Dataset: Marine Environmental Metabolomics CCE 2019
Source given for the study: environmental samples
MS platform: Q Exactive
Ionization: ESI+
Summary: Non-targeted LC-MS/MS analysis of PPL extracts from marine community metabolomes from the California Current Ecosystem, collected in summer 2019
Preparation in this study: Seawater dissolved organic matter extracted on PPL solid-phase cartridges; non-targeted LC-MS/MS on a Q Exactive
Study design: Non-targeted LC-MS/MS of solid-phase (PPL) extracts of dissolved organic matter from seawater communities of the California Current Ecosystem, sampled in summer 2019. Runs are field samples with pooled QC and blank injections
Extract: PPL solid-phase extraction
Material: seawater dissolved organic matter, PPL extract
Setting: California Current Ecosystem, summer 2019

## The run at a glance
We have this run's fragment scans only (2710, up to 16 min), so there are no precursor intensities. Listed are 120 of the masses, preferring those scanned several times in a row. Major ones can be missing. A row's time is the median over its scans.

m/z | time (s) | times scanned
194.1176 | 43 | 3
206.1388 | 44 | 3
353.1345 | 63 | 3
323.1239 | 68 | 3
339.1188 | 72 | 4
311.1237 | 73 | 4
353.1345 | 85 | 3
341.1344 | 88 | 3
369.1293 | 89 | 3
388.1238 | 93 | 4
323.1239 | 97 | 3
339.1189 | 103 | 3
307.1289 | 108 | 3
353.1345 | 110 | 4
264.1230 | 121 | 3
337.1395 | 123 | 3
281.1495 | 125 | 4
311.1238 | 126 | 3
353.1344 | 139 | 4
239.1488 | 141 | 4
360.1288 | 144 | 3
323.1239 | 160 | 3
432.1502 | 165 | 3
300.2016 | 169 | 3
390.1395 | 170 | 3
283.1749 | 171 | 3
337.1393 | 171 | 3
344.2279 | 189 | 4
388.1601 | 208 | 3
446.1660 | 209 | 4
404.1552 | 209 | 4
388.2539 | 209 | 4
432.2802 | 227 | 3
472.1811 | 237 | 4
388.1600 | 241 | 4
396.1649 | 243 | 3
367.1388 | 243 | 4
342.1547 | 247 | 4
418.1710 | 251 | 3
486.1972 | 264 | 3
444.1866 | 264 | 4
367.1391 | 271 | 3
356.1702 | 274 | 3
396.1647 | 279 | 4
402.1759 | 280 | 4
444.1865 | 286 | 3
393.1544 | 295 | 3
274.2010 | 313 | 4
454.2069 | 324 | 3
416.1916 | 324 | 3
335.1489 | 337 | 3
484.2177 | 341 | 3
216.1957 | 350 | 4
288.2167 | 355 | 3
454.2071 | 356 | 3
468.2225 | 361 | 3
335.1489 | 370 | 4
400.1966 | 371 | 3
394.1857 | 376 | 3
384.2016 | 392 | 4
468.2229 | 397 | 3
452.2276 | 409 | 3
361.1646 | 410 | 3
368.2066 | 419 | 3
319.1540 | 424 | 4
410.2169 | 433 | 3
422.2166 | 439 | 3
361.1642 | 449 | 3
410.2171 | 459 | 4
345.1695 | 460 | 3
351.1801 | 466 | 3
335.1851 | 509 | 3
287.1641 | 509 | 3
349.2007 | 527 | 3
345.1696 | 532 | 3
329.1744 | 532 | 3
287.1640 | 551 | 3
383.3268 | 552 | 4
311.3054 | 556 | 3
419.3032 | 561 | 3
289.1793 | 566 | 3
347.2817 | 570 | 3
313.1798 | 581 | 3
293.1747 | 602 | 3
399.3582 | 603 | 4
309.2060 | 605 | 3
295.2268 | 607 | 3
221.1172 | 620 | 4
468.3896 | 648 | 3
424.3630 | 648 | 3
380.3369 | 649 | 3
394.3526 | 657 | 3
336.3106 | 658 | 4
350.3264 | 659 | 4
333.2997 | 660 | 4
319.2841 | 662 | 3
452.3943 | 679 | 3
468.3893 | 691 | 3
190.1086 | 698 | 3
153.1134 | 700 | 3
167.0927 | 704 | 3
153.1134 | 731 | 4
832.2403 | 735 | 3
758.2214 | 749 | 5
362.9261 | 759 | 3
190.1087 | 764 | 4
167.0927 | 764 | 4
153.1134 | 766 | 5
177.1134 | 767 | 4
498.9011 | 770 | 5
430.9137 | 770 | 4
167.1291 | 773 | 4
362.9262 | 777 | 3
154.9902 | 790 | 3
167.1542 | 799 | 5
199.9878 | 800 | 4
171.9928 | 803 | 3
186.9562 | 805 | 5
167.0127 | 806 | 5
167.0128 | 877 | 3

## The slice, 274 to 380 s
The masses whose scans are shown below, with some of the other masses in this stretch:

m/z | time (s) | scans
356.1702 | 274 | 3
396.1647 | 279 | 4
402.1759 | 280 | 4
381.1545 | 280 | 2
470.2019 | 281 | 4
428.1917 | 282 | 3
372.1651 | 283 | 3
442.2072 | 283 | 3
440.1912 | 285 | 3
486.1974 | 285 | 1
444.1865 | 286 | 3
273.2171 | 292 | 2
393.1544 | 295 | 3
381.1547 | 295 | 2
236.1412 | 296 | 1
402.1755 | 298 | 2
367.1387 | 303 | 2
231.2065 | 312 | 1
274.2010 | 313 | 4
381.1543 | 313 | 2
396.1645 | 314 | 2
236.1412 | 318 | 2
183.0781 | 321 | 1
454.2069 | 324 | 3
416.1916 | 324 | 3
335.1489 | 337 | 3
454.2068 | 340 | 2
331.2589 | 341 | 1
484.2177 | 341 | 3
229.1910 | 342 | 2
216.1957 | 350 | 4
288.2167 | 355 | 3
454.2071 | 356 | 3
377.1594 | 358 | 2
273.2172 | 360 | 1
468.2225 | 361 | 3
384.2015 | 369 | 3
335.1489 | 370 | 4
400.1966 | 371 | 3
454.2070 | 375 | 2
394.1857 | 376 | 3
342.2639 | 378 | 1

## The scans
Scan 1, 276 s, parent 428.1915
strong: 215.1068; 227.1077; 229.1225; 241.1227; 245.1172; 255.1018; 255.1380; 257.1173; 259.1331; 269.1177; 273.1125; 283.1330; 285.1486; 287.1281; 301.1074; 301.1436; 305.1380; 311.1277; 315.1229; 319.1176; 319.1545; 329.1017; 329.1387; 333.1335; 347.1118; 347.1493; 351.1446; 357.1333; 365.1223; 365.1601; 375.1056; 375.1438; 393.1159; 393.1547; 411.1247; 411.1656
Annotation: C20H30NO9+; most likely C20H26O9 as [M+NH4]+. No structure assigned.
Peak formulas, by exact mass: 215.1068 = C14H15O2+; 227.1077 = C15H15O2+; 229.1225 = C15H17O2+; 245.1172 = C15H17O3+; 255.1380 = C17H19O2+; 259.1331 = C16H19O3+; 269.1177 = C17H17O3+; 283.1330 = C18H19O3+; 285.1486 = C18H21O3+; 287.1281 = C17H19O4+; 301.1074 = C17H17O5+; 301.1436 = C18H21O4+; 315.1229 = C18H19O5+; 319.1545 = C18H23O5+; 329.1387 = C19H21O5+; 333.1335 = C18H21O6+; 347.1493 = C19H23O6+; 351.1446 = C18H23O7+ (C2H7NO2 lost); 357.1333 = C20H21O6+; 365.1601 = C19H25O7+ (CH5NO2 lost); 375.1438 = C20H23O7+ (2 H2O + NH3 lost); 393.1547 = C20H25O8+ (H2O + NH3 lost); 411.1656 = C20H27O9+ (NH3 lost)

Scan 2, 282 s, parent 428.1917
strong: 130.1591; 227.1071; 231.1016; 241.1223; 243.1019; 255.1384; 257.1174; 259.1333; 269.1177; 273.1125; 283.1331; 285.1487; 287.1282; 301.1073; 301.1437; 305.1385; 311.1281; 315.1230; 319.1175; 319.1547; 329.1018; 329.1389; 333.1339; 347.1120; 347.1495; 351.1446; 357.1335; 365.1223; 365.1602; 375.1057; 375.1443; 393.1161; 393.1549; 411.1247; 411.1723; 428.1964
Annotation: Composition C20H30NO9+; not identified further.
Peak formulas, by exact mass: 227.1071 = C15H15O2+; 231.1016 = C14H15O3+; 255.1384 = C17H19O2+; 259.1333 = C16H19O3+; 269.1177 = C17H17O3+; 283.1331 = C18H19O3+; 285.1487 = C18H21O3+; 287.1282 = C17H19O4+; 301.1073 = C17H17O5+; 301.1437 = C18H21O4+; 305.1385 = C17H21O5+; 311.1281 = C19H19O4+; 315.1230 = C18H19O5+; 319.1547 = C18H23O5+; 329.1389 = C19H21O5+; 333.1339 = C18H21O6+; 347.1495 = C19H23O6+; 351.1446 = C18H23O7+ (C2H7NO2 lost); 357.1335 = C20H21O6+; 365.1602 = C19H25O7+ (CH5NO2 lost); 375.1443 = C20H23O7+ (2 H2O + NH3 lost); 393.1549 = C20H25O8+ (H2O + NH3 lost); 428.1964 = C20H30NO9+ precursor

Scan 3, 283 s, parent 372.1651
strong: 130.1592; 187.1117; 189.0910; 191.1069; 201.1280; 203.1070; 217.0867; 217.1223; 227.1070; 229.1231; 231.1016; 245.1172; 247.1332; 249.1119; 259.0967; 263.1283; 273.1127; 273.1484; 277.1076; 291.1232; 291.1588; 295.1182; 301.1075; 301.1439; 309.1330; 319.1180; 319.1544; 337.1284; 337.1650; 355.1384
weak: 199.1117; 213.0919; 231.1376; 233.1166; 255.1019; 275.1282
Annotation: Composition C17H26NO8+; not identified further.
Peak formulas, by exact mass: 187.1117 = C13H15O+; 189.0910 = C12H13O2+; 191.1069 = C12H15O2+; 199.1117 = C14H15O+; 201.1280 = C14H17O+; 203.1070 = C13H15O2+; 213.0919 = C14H13O2+; 217.1223 = C14H17O2+; 227.1070 = C15H15O2+; 229.1231 = C15H17O2+; 231.1016 = C14H15O3+; 245.1172 = C15H17O3+; 247.1332 = C15H19O3+; 255.1019 = C16H15O3+; 259.0967 = C15H15O4+; 263.1283 = C15H19O4+; 273.1127 = C16H17O4+; 275.1282 = C16H19O4+; 277.1076 = C15H17O5+; 291.1232 = C16H19O5+; 295.1182 = C15H19O6+ (C2H7NO2 lost); 301.1075 = C17H17O5+; 319.1180 = C17H19O6+ (2 H2O + NH3 lost); 337.1284 = C17H21O7+ (H2O + NH3 lost)

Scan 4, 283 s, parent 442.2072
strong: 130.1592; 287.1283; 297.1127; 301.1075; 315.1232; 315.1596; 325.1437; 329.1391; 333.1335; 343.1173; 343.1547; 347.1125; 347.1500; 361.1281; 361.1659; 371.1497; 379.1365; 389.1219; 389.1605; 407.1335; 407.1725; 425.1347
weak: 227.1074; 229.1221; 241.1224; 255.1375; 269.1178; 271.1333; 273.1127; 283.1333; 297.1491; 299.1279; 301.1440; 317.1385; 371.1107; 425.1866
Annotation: Composition C21H32NO9+; not identified further.
Peak formulas, by exact mass: 227.1074 = C15H15O2+; 229.1221 = C15H17O2+; 241.1224 = C16H17O2+; 283.1333 = C18H19O3+; 297.1127 = C18H17O4+; 297.1491 = C19H21O3+; 299.1279 = C18H19O4+; 301.1440 = C18H21O4+; 315.1232 = C18H19O5+; 315.1596 = C19H23O4+; 317.1385 = C18H21O5+; 325.1437 = C20H21O4+; 329.1391 = C19H21O5+; 333.1335 = C18H21O6+; 343.1547 = C20H23O5+; 347.1125 = C18H19O7+; 347.1500 = C19H23O6+; 361.1659 = C20H25O6+; 371.1497 = C21H23O6+; 389.1605 = C21H25O7+ (2 H2O + NH3 lost); 407.1725 = C21H27O8+ (H2O + NH3 lost)

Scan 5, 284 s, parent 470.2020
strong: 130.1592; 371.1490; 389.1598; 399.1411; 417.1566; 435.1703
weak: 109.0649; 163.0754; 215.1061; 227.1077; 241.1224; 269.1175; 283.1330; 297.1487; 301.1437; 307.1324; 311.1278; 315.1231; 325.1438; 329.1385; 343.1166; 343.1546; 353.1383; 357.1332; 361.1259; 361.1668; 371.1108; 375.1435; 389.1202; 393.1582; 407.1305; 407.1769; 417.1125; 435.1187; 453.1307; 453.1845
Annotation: Composition C22H32NO10+; not identified further.
Peak formulas, by exact mass: 109.0649 = C7H9O+; 163.0754 = C10H11O2+; 241.1224 = C16H17O2+; 297.1487 = C19H21O3+; 301.1437 = C18H21O4+; 325.1438 = C20H21O4+; 329.1385 = C19H21O5+; 343.1546 = C20H23O5+; 361.1668 = C20H25O6+; 371.1490 = C21H23O6+; 389.1598 = C21H25O7+; 417.1566 = C22H25O8+ (2 H2O + NH3 lost)

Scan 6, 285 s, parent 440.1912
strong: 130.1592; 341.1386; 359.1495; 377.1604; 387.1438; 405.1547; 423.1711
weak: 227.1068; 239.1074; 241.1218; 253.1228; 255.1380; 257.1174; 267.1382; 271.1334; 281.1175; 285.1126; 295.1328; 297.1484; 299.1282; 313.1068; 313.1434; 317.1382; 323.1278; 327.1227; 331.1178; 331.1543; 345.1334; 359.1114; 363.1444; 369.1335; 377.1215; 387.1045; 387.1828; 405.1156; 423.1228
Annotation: Composition C21H30NO9+; not identified further.
Peak formulas, by exact mass: 227.1068 = C15H15O2+; 239.1074 = C16H15O2+; 255.1380 = C17H19O2+; 257.1174 = C16H17O3+; 267.1382 = C18H19O2+; 271.1334 = C17H19O3+; 281.1175 = C18H17O3+; 299.1282 = C18H19O4+; 331.1178 = C18H19O6+; 331.1543 = C19H23O5+; 341.1386 = C20H21O5+; 345.1334 = C19H21O6+; 359.1495 = C20H23O6+; 363.1444 = C19H23O7+ (C2H7NO2 lost); 369.1335 = C21H21O6+; 377.1604 = C20H25O7+ (CH5NO2 lost); 387.1438 = C21H23O7+ (2 H2O + NH3 lost); 405.1547 = C21H25O8+ (H2O + NH3 lost)

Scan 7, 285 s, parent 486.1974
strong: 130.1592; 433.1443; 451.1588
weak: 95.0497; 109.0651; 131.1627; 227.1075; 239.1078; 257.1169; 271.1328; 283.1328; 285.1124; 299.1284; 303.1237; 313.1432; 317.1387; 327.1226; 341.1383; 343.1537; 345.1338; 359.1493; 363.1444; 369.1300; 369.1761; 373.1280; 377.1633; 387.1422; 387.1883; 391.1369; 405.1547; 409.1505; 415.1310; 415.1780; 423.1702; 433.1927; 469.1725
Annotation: Composition C22H32NO11+; not identified further.
Peak formulas, by exact mass: 359.1493 = C20H23O6+; 405.1547 = C21H25O8+; 469.1725 = C22H29O11+ (NH3 lost)

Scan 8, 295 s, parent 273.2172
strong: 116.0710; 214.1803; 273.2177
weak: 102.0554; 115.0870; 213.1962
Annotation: C14H29N2O3+; most likely C14H28N2O3 as [M+H]+. No structure assigned.
Peak formulas, by exact mass: 116.0710 = C5H10NO2+; 213.1962 = C12H25N2O+ (C2H4O2 lost); 214.1803 = C12H24NO2+ (C2H5NO lost); 273.2177 = C14H29N2O3+ precursor

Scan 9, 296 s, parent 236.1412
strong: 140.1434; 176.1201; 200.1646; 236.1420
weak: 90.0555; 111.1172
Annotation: C11H23ClNO2+; most likely C11H22ClNO2 as [M+H]+. No structure assigned. Class: Carboxylic acids and derivatives.
Peak formulas, by exact mass: 90.0555 = C3H8NO2+; 140.1434 = C9H18N+ (C2H5ClO2 lost); 176.1201 = C9H19ClN+ (C2H4O2 lost); 200.1646 = C11H22NO2+ (HCl lost); 236.1420 = C11H23ClNO2+ precursor

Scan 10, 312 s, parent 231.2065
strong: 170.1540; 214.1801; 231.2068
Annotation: C12H27N2O2+; most likely C12H26N2O2 as [M+H]+. No structure assigned.
Peak formulas, by exact mass: 170.1540 = C10H20NO+ (C2H7NO lost); 214.1801 = C12H24NO2+ (NH3 lost); 231.2068 = C12H27N2O2+ precursor
Ranked candidates for C12H26N2O2 [M+H]+: N-[2-(2-hydroxyethylamino)ethyl]octanamide, CCCCCCCC(=O)NCCNCCO 0.15; other 0.85

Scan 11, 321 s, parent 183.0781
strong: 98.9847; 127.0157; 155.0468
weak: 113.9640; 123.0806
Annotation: Best structure, with high confidence: Triethyl phosphate, CCOP(=O)(OCC)OCC (C6H15O4P, [M+H]+).
Peak formulas, by exact mass: 98.9847 = H4O4P+ (C6H12 lost); 127.0157 = C2H8O4P+ (C4H8 lost); 155.0468 = C4H12O4P+ (C2H4 lost)
Ranked candidates for C6H15O4P [M+H]+: Triethyl phosphate, CCOP(=O)(OCC)OCC 0.98; other 0.02

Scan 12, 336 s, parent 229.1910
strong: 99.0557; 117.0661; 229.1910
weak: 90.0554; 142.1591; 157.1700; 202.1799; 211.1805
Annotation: C12H25N2O2+; most likely C12H24N2O2 as [M+H]+. No structure assigned.
Peak formulas, by exact mass: 99.0557 = C4H7N2O+; 117.0661 = C4H9N2O2+; 157.1700 = C9H21N2+ (C3H4O2 lost); 202.1799 = C11H24NO2+ (HCN lost); 211.1805 = C12H23N2O+ (H2O lost); 229.1910 = C12H25N2O2+ precursor

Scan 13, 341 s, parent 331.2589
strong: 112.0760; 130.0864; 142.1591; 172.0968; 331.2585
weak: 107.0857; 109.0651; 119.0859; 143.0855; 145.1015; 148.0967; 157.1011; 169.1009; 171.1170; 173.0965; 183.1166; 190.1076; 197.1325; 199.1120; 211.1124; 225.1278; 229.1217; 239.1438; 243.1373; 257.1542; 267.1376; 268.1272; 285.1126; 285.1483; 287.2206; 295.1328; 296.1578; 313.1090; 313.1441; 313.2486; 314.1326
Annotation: Ion formula probably C17H35N2O4+.
Peak formulas, by exact mass: 112.0760 = C6H10NO+; 130.0864 = C6H12NO2+; 142.1591 = C9H20N+; 148.0967 = C6H14NO3+; 172.0968 = C8H14NO3+; 190.1076 = C8H16NO4+; 331.2585 = C17H35N2O4+ precursor

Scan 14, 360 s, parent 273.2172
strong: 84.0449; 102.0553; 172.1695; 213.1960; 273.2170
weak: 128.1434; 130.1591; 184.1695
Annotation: C14H29N2O3+; most likely C14H28N2O3 as [M+H]+. No structure assigned.
Peak formulas, by exact mass: 84.0449 = C4H6NO+; 102.0553 = C4H8NO2+; 128.1434 = C8H18N+; 130.1591 = C8H20N+; 172.1695 = C10H22NO+; 184.1695 = C11H22NO+ (C3H7NO2 lost); 213.1960 = C12H25N2O+ (C2H4O2 lost); 273.2170 = C14H29N2O3+ precursor
Ranked candidates for C14H28N2O3 [M+H]+: CCCCCCCCNC(=O)CCNCCC(=O)O (in silico) 0.17; other 0.83

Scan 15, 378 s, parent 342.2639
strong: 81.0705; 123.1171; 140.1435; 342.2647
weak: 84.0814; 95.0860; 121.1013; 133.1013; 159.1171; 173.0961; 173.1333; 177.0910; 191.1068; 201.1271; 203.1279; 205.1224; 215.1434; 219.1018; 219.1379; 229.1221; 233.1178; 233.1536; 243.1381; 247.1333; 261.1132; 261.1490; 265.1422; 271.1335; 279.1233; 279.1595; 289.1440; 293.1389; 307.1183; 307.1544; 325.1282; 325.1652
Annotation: Composition C19H36NO4+; not identified further.
Peak formulas, by exact mass: 81.0705 = C6H9+; 84.0814 = C5H10N+; 95.0860 = C7H11+; 121.1013 = C9H13+; 123.1171 = C9H15+; 133.1013 = C10H13+; 140.1435 = C9H18N+; 159.1171 = C12H15+; 173.0961 = C12H13O+; 173.1333 = C13H17+; 177.0910 = C11H13O2+; 203.1279 = C10H19O4+; 342.2647 = C19H36NO4+ precursor

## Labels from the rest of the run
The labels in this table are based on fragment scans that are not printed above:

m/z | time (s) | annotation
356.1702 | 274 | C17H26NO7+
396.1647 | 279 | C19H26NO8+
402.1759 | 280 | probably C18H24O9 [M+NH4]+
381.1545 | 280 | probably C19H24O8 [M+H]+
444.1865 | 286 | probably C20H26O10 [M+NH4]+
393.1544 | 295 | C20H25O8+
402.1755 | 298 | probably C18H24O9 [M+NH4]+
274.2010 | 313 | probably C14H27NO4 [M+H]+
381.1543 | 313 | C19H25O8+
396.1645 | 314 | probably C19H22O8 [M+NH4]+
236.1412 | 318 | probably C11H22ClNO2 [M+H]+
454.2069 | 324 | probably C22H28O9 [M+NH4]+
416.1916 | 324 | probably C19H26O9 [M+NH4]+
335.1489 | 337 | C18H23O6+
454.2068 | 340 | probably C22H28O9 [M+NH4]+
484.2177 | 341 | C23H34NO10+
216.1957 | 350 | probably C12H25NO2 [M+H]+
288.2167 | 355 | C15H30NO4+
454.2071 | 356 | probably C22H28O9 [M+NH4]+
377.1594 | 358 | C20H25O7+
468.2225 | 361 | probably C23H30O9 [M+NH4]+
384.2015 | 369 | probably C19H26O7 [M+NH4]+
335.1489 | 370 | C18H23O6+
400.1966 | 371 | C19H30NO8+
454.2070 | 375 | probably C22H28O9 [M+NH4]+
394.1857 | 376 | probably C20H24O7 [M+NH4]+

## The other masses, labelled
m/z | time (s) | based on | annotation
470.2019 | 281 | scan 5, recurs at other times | C22H32NO10+ (perhaps background, or a peak's tail)
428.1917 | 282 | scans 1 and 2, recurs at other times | probably C20H26O9 [M+NH4]+ (perhaps background, or a peak's tail)
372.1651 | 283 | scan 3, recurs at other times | C17H26NO8+ (perhaps background, or a peak's tail)
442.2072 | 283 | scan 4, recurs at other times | C21H32NO9+ (perhaps background, or a peak's tail)
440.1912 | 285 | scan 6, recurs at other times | C21H30NO9+ (perhaps background, or a peak's tail)
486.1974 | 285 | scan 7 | C22H32NO11+
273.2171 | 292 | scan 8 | probably C14H28N2O3 [M+H]+
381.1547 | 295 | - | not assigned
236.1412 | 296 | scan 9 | probably C11H22ClNO2 [M+H]+
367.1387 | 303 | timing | probably [M+H-H2O]+ of the molecule that gives 402.1755 (C18H24O9)
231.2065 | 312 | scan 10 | probably C12H26N2O2 [M+H]+
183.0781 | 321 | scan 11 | Triethyl phosphate, C6H15O4P [M+H]+, usually a lab contaminant
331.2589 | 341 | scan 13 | tentatively C17H35N2O4+
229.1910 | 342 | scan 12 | probably C12H24N2O2 [M+H]+
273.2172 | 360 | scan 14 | probably C14H28N2O3 [M+H]+
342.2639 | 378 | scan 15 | C19H36NO4+

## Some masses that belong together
- At 298 s, 2 masses probably come from one molecule, C18H24O9: 402.1755 [M+NH4]+ and 367.1387 [M+H-H2O]+.